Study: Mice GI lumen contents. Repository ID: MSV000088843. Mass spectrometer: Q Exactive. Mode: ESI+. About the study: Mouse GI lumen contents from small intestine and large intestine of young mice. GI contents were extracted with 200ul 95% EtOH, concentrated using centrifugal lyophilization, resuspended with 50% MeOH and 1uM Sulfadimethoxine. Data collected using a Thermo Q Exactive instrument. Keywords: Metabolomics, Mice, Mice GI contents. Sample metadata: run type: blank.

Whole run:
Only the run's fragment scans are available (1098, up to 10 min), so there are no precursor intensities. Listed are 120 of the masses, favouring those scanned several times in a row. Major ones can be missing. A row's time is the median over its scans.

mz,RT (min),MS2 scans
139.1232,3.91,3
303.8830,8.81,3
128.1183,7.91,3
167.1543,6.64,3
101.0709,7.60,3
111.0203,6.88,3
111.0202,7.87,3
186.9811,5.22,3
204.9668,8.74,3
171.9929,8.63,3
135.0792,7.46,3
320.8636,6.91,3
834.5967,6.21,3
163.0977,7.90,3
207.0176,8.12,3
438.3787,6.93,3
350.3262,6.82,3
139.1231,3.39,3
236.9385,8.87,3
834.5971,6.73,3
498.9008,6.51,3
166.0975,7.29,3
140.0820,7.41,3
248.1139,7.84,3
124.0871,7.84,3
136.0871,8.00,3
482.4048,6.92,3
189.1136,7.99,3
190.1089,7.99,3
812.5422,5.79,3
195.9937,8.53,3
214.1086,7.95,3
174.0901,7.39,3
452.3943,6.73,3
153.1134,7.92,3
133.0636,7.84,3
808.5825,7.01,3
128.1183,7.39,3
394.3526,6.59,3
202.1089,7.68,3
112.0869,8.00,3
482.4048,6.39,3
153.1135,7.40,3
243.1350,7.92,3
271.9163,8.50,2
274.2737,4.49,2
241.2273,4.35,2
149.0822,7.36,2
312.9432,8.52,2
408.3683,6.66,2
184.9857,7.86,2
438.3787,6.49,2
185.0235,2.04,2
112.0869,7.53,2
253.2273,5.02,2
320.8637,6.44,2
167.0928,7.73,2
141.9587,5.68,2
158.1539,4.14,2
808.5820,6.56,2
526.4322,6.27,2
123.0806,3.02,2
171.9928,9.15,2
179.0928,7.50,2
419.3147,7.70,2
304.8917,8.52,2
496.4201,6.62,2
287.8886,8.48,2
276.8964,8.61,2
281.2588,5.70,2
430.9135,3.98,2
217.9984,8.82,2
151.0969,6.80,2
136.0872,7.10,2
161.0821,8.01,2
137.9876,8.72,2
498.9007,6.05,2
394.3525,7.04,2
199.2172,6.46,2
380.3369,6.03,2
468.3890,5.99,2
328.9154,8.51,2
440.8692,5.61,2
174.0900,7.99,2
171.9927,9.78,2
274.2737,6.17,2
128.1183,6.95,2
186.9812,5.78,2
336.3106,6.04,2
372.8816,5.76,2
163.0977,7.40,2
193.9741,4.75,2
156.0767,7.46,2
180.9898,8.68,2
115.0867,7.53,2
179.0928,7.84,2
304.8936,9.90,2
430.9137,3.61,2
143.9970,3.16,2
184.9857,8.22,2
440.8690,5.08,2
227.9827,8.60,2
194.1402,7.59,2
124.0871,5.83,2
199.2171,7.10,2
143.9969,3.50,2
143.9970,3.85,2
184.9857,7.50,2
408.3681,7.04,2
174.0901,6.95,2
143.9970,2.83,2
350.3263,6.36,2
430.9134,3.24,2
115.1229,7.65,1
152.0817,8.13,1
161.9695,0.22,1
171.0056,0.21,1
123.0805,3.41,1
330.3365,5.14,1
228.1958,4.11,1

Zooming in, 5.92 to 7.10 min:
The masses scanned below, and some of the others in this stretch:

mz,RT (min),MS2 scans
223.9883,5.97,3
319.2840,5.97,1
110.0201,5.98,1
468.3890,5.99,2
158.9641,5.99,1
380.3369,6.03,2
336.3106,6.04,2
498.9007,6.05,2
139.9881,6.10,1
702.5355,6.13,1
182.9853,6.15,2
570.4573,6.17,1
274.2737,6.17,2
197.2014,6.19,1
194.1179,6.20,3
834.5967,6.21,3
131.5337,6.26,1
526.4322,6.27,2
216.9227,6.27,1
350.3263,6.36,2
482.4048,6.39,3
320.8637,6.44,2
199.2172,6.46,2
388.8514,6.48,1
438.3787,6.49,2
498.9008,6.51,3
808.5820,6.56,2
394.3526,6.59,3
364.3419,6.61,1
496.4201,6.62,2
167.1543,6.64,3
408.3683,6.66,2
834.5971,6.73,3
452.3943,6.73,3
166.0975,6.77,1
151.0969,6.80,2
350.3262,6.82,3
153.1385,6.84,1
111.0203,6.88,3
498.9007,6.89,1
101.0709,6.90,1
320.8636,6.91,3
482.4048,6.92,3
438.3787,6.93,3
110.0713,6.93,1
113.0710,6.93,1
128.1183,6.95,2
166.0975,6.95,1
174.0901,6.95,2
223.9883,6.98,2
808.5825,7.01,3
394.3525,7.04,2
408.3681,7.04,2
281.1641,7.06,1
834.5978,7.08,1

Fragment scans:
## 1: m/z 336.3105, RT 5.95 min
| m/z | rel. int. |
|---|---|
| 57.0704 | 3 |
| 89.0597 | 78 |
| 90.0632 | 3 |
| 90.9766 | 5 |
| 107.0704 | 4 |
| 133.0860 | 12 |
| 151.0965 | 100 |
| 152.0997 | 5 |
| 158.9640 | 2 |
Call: [M+NH4]+ of C18H38O4; probably Triethylene Glycol Monododecyl Ether, CCCCCCCCCCCCOCCOCCOCCO or a near isomer. (p = 0.78). Likely class: Organooxygen compounds.
Peaks:
151.0965: C6H15O4+

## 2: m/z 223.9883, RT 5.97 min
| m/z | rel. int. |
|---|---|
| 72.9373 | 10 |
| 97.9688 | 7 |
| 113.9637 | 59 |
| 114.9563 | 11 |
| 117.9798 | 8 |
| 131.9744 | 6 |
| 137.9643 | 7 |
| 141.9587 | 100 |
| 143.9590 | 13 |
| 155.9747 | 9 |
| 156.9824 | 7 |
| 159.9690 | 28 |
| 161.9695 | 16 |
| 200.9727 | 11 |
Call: Likely inorganic or metal-containing ion. (p = 0.80)

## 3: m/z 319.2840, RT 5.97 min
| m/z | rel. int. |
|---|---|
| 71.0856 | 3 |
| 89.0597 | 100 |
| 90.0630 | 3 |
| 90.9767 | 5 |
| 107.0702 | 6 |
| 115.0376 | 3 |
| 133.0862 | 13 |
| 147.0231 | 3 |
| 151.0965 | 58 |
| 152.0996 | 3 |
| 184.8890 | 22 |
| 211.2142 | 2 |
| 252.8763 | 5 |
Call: Appears at about the same time as scan 1, and the two masses fit one molecule, C18H38O4, as [M+NH4]+ there and [M+H]+ here. [M+H]+ of C18H38O4; probably Triethylene Glycol Monododecyl Ether, CCCCCCCCCCCCOCCOCCOCCO or a near isomer. (p = 0.79). Likely class: Organooxygen compounds.
Peaks:
107.0702: C4H11O3+
151.0965: C6H15O4+

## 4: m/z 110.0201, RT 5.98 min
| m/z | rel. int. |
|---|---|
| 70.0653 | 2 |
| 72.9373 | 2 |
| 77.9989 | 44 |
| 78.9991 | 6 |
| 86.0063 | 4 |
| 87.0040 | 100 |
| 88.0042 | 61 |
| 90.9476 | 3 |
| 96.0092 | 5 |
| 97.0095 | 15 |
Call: Likely inorganic or metal-containing ion. (p = 0.91)

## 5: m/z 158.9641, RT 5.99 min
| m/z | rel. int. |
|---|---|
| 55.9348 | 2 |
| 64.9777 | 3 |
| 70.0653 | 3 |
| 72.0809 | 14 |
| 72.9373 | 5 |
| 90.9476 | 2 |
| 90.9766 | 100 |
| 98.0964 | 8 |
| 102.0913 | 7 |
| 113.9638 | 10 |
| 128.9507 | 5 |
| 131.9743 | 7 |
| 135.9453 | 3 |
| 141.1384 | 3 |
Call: Likely salt cluster ion. (p = 0.80)

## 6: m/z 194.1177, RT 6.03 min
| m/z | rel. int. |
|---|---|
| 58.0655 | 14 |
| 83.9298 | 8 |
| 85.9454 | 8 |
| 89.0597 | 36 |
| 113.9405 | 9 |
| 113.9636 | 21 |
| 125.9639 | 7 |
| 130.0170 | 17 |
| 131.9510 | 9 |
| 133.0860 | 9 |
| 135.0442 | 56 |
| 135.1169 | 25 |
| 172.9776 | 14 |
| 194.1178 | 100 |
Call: C11H16NO2+; most likely C11H15NO2 as [M+H]+. No structure assigned. A better scan would help confirm this. (p = 0.78).
Peaks:
58.0655: C3H8N+
135.0442: C8H7O2+ loss of C3H9N
135.1169: C10H15+ loss of CHNO2
194.1178: C11H16NO2+ (precursor)

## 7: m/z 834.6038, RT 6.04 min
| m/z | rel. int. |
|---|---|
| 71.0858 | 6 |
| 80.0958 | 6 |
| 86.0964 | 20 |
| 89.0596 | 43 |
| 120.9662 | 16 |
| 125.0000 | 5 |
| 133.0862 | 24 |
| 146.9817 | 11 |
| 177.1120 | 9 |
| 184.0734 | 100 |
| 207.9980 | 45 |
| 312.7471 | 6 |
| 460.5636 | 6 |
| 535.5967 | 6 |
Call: Probably PC 40:6, C48H84NO8P, as [M+H]+. A better scan would help confirm this. (p = 0.82).
Peaks:
71.0858: C5H11+
86.0964: C5H12N+
125.0000: C2H6O4P+
184.0734: C5H15NO4P+

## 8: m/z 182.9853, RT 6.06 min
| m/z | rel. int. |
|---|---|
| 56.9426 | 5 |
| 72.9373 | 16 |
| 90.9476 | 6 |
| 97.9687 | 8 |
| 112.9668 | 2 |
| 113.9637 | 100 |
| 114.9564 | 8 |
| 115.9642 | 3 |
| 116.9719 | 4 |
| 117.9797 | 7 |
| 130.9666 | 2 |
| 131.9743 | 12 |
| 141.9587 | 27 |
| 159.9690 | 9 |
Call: Likely inorganic or metal-containing ion. (p = 0.80)

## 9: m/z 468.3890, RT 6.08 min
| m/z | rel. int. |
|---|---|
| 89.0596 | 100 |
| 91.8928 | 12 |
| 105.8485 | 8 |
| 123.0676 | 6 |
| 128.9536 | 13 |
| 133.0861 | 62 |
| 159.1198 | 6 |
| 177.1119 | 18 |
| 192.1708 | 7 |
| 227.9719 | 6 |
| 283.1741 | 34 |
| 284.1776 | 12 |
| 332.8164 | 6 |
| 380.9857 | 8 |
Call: C24H54NO7+; most likely C24H50O7 as [M+NH4]+. No structure assigned. (p = 0.75). Likely class: Organooxygen compounds.
Ranked candidates for C24H50O7 [M+NH4]+:
Hexaethylene glycol monododecyl ether, CCCCCCCCCCCCOCCOCCOCCOCCOCCOCCO: 14%
CCCCCCCCCCC(C)OCCOCCOCCOCCOCCOCCO (in silico): 10%
CC(C)CC(C)CC(CC(C)C)OCCOCCOCCOCCOCCOCCO: 5%
not listed: 71%
Peaks:
283.1741: C12H27O7+

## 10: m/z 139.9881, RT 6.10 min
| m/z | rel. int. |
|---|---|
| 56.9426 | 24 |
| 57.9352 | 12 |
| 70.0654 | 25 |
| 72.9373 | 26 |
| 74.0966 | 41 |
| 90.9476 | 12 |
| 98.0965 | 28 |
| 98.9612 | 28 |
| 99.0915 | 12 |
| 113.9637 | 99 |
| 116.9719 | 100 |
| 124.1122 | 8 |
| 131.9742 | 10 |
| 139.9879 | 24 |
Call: Likely inorganic or metal-containing ion. A better scan would help confirm this. (p = 0.78)

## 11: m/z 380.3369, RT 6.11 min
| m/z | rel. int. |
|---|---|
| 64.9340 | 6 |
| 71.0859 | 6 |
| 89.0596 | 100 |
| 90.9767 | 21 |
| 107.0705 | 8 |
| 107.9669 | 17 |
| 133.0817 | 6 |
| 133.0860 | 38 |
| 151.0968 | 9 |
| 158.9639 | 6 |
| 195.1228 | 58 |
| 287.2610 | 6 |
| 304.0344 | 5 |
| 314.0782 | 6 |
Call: [M+NH4]+ of C20H42O5; probably 3,6,9,12-Tetraoxatetracosan-1-ol, CCCCCCCCCCCCOCCOCCOCCOCCO or a near isomer. (p = 0.77). Likely class: Organooxygen compounds.
Ranked candidates for C20H42O5 [M+NH4]+:
3,6,9,12-Tetraoxatetracosan-1-ol, CCCCCCCCCCCCOCCOCCOCCOCCO: 35%
2-[2-[2-(2-dodecan-2-yloxyethoxy)ethoxy]ethoxy]ethanol, CCCCCCCCCCC(C)OCCOCCOCCOCCO: 12%
2-[2-[2-(2-dodecan-3-yloxyethoxy)ethoxy]ethoxy]ethanol, CCCCCCCCCC(CC)OCCOCCOCCOCCO: 6%
not listed: 47%
Peaks:
71.0859: C5H11+
107.0705: C4H11O3+
151.0968: C6H15O4+
195.1228: C8H19O5+

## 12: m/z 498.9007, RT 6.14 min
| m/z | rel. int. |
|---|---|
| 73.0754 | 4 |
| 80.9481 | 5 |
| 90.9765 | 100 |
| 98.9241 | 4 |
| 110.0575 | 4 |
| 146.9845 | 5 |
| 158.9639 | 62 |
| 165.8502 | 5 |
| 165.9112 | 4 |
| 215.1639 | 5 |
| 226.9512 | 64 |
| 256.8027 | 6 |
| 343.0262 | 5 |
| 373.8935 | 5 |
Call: Likely salt cluster ion. (p = 0.96)

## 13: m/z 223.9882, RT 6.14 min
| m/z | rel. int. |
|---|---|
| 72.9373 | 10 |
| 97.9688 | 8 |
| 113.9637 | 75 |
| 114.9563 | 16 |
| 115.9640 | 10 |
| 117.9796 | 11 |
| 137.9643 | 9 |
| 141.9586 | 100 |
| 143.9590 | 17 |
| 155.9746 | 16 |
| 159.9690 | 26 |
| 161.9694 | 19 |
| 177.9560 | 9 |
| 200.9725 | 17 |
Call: Likely inorganic or metal-containing ion. (p = 0.80)

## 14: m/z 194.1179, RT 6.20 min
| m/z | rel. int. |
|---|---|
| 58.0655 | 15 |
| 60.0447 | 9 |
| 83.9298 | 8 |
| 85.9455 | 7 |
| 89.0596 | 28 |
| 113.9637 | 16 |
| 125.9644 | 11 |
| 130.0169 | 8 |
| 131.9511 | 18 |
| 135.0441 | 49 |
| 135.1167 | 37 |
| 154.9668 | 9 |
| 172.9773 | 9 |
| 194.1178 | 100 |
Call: Tentative composition C11H16NO2+. (p = 0.80).
Peaks:
58.0655: C3H8N+
60.0447: C2H6NO+
135.0441: C8H7O2+ loss of C3H9N
135.1167: C10H15+ loss of CHNO2
194.1178: C11H16NO2+ (precursor)

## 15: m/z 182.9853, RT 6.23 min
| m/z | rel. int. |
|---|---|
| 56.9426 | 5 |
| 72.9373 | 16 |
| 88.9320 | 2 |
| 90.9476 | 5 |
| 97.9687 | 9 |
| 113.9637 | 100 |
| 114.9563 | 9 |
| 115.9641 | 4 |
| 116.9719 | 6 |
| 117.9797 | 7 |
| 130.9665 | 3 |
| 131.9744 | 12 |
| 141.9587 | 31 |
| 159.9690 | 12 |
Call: Likely inorganic or metal-containing ion. (p = 0.80)

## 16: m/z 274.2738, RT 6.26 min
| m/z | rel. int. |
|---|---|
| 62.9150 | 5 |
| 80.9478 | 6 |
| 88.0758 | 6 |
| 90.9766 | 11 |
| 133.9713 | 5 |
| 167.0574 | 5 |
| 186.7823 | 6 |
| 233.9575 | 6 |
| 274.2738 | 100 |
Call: Tentative composition C16H36NO2+.

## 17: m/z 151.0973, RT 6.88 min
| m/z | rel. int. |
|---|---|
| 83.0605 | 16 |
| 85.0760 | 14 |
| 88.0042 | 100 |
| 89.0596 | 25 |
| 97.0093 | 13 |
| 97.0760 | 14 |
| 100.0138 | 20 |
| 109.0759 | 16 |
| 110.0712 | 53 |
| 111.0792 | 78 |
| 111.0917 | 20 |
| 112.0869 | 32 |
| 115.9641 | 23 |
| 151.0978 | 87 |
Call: Tentative composition C7H11N4+. A better scan would help confirm this. (p = 0.84).
Peaks:
83.0605: C4H7N2+ loss of C3H4N2
85.0760: C4H9N2+ loss of C3H2N2
97.0760: C5H9N2+ loss of C2H2N2
109.0759: C6H9N2+ loss of CH2N2
110.0712: C5H8N3+ loss of C2H3N
111.0917: C6H11N2+ loss of CN2
112.0869: C5H10N3+ loss of C2HN
151.0978: C7H11N4+ (precursor)

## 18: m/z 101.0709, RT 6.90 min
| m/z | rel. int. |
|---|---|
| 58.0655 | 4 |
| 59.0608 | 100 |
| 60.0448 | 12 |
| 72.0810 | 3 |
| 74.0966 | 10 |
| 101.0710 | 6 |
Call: C4H9N2O+; most likely C4H8N2O as [M+H]+. No structure assigned. (p = 0.82). Likely class: Carboxylic acids and derivatives.
Ranked candidates for C4H8N2O [M+H]+:
N-(1-aminoethylidene)acetamide, CC(=O)N=C(C)N: 20%
N-(methyliminomethyl)acetamide, CN=CNC(C)=O: 5%
not listed: 75%
Peaks:
59.0608: C2H7N2+ loss of C2H2O
60.0448: C2H6NO+ loss of C2H3N
101.0710: C4H9N2O+ (precursor)

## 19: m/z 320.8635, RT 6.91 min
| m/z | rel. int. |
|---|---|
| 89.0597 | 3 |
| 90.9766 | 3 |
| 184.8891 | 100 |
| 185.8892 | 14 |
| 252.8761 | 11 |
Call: Likely inorganic or metal-containing ion. (p = 0.80)

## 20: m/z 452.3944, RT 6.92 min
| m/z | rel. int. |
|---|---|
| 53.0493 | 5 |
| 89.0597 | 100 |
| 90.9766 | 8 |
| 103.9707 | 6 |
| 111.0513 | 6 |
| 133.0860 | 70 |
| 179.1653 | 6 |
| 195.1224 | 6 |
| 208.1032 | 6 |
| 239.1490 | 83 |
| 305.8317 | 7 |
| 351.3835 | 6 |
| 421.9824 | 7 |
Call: [M+NH4]+ of C24H50O6; probably CCCCCCCCCCCCCCOCCOCCOCCOCCOCCO or a near isomer. (p = 0.73). Likely class: Organooxygen compounds.
Peaks:
195.1224: C8H19O5+
239.1490: C10H23O6+

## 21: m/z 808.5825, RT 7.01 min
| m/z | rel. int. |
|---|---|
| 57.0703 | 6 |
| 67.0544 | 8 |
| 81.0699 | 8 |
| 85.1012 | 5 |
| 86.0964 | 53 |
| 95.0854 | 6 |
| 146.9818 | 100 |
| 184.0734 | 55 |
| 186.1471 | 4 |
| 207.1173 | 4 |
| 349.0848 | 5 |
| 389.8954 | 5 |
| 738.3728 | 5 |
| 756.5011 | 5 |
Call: Tentative composition C44H84NNaO8P+. (p = 0.52).
Peaks:
57.0703: C4H9+
67.0544: C5H7+
81.0699: C6H9+
85.1012: C6H13+
86.0964: C5H12N+
95.0854: C7H11+
146.9818: C2H5NaO4P+
207.1173: C16H15+

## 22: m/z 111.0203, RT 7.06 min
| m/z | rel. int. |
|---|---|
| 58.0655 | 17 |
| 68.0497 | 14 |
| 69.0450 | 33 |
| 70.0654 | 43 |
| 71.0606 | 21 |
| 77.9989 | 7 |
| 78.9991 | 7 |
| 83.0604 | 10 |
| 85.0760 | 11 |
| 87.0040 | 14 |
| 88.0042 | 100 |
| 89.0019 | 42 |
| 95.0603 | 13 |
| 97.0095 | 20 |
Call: Unknown.

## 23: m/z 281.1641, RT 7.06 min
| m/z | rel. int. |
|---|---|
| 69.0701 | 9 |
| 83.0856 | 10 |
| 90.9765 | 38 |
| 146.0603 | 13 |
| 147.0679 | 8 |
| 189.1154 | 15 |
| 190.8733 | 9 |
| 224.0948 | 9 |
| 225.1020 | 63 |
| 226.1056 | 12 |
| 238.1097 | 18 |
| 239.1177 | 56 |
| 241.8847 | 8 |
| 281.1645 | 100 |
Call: The ion is C18H21N2O+. A better scan would help confirm this. (p = 0.90).
Peaks:
69.0701: C5H9+
83.0856: C6H11+
146.0603: C9H8NO+
147.0679: C9H9NO+•
189.1154: C12H15NO+•
224.0948: C14H12N2O+•
225.1020: C14H13N2O+ loss of C4H8
238.1097: C15H14N2O+•
239.1177: C15H15N2O+ loss of C3H6
281.1645: C18H21N2O+ (precursor)

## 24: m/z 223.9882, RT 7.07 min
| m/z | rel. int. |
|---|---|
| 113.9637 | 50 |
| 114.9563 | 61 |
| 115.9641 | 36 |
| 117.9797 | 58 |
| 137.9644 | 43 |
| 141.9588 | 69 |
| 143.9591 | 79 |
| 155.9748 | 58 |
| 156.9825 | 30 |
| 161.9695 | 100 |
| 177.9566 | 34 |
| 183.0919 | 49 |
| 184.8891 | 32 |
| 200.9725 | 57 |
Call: Likely inorganic or metal-containing ion. (p = 0.80)

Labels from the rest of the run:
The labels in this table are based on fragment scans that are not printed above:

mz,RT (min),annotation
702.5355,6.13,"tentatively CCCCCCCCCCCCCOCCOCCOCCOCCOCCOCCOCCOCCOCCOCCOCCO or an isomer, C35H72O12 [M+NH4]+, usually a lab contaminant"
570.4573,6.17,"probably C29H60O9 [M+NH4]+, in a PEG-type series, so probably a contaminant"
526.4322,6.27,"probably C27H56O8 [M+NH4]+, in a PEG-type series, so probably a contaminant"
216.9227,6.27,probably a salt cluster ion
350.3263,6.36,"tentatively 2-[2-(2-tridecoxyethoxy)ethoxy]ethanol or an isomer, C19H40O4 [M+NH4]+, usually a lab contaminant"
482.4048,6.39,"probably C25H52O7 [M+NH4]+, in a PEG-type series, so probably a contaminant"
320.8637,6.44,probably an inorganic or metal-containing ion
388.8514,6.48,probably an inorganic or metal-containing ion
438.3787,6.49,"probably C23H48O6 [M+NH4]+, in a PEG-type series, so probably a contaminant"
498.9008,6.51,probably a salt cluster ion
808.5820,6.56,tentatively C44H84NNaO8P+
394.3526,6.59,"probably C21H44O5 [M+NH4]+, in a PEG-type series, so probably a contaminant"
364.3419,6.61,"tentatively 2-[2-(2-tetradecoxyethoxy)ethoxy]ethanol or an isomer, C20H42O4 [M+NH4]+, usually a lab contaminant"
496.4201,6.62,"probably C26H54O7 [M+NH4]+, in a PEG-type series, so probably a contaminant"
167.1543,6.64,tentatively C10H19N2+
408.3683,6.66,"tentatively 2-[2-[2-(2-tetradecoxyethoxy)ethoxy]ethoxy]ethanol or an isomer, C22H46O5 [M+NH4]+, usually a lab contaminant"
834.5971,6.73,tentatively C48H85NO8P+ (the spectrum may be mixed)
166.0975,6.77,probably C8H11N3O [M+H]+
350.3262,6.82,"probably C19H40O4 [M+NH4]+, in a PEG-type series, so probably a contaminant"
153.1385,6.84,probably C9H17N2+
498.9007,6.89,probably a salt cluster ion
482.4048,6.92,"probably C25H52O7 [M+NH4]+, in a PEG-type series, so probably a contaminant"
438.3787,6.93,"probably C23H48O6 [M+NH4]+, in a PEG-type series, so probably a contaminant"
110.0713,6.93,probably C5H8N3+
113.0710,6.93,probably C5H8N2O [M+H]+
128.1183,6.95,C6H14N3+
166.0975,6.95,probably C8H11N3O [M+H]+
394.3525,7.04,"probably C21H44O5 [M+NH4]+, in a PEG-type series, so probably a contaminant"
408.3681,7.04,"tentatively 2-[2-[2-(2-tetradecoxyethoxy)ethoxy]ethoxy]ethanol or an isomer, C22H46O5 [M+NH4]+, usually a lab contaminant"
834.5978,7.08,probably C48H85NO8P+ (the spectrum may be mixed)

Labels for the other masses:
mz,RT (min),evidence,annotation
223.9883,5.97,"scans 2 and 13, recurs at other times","probably an inorganic or metal-containing ion (perhaps background, or a peak's tail)"
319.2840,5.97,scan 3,"likely Triethylene Glycol Monododecyl Ether or an isomer, C18H38O4 [M+H]+, usually a lab contaminant"
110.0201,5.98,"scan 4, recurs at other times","probably an inorganic or metal-containing ion (perhaps background, or a peak's tail)"
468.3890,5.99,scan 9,"probably C24H50O7 [M+NH4]+, in a PEG-type series, so probably a contaminant"
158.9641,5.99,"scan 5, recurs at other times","probably a salt cluster ion (perhaps background, or a peak's tail)"
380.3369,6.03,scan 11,"likely 3,6,9,12-Tetraoxatetracosan-1-ol or an isomer, C20H42O5 [M+NH4]+, usually a lab contaminant"
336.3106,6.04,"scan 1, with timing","probably [M+NH4]+ of the molecule that gives 319.2840 (likely Triethylene Glycol Monododecyl Ether or an isomer), usually a lab contaminant"
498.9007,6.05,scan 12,probably a salt cluster ion
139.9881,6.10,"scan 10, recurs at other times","probably an inorganic or metal-containing ion (perhaps background, or a peak's tail)"
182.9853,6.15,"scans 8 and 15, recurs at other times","probably an inorganic or metal-containing ion (perhaps background, or a peak's tail)"
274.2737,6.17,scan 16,tentatively C16H36NO2+
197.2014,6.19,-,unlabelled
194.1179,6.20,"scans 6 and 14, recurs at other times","probably C11H15NO2 [M+H]+ (perhaps background, or a peak's tail)"
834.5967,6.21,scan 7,"likely PC 40:6, C48H84NO8P [M+H]+"
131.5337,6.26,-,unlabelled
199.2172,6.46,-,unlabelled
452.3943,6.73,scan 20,"likely CCCCCCCCCCCCCCOCCOCCOCCOCCOCCO or an isomer, C24H50O6 [M+NH4]+, usually a lab contaminant"
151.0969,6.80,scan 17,tentatively C7H11N4+
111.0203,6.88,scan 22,unlabelled
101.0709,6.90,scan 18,probably C4H8N2O [M+H]+
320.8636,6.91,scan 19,probably an inorganic or metal-containing ion
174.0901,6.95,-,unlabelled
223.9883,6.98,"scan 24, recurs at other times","probably an inorganic or metal-containing ion (perhaps background, or a peak's tail)"
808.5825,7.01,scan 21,tentatively C44H84NNaO8P+
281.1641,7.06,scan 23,probably C18H21N2O+

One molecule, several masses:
- At 5.97 min, 2 masses probably come from one molecule, likely Triethylene Glycol Monododecyl Ether or an isomer (C18H38O4), usually a lab contaminant: 319.2840 [M+H]+ and 336.3106 [M+NH4]+.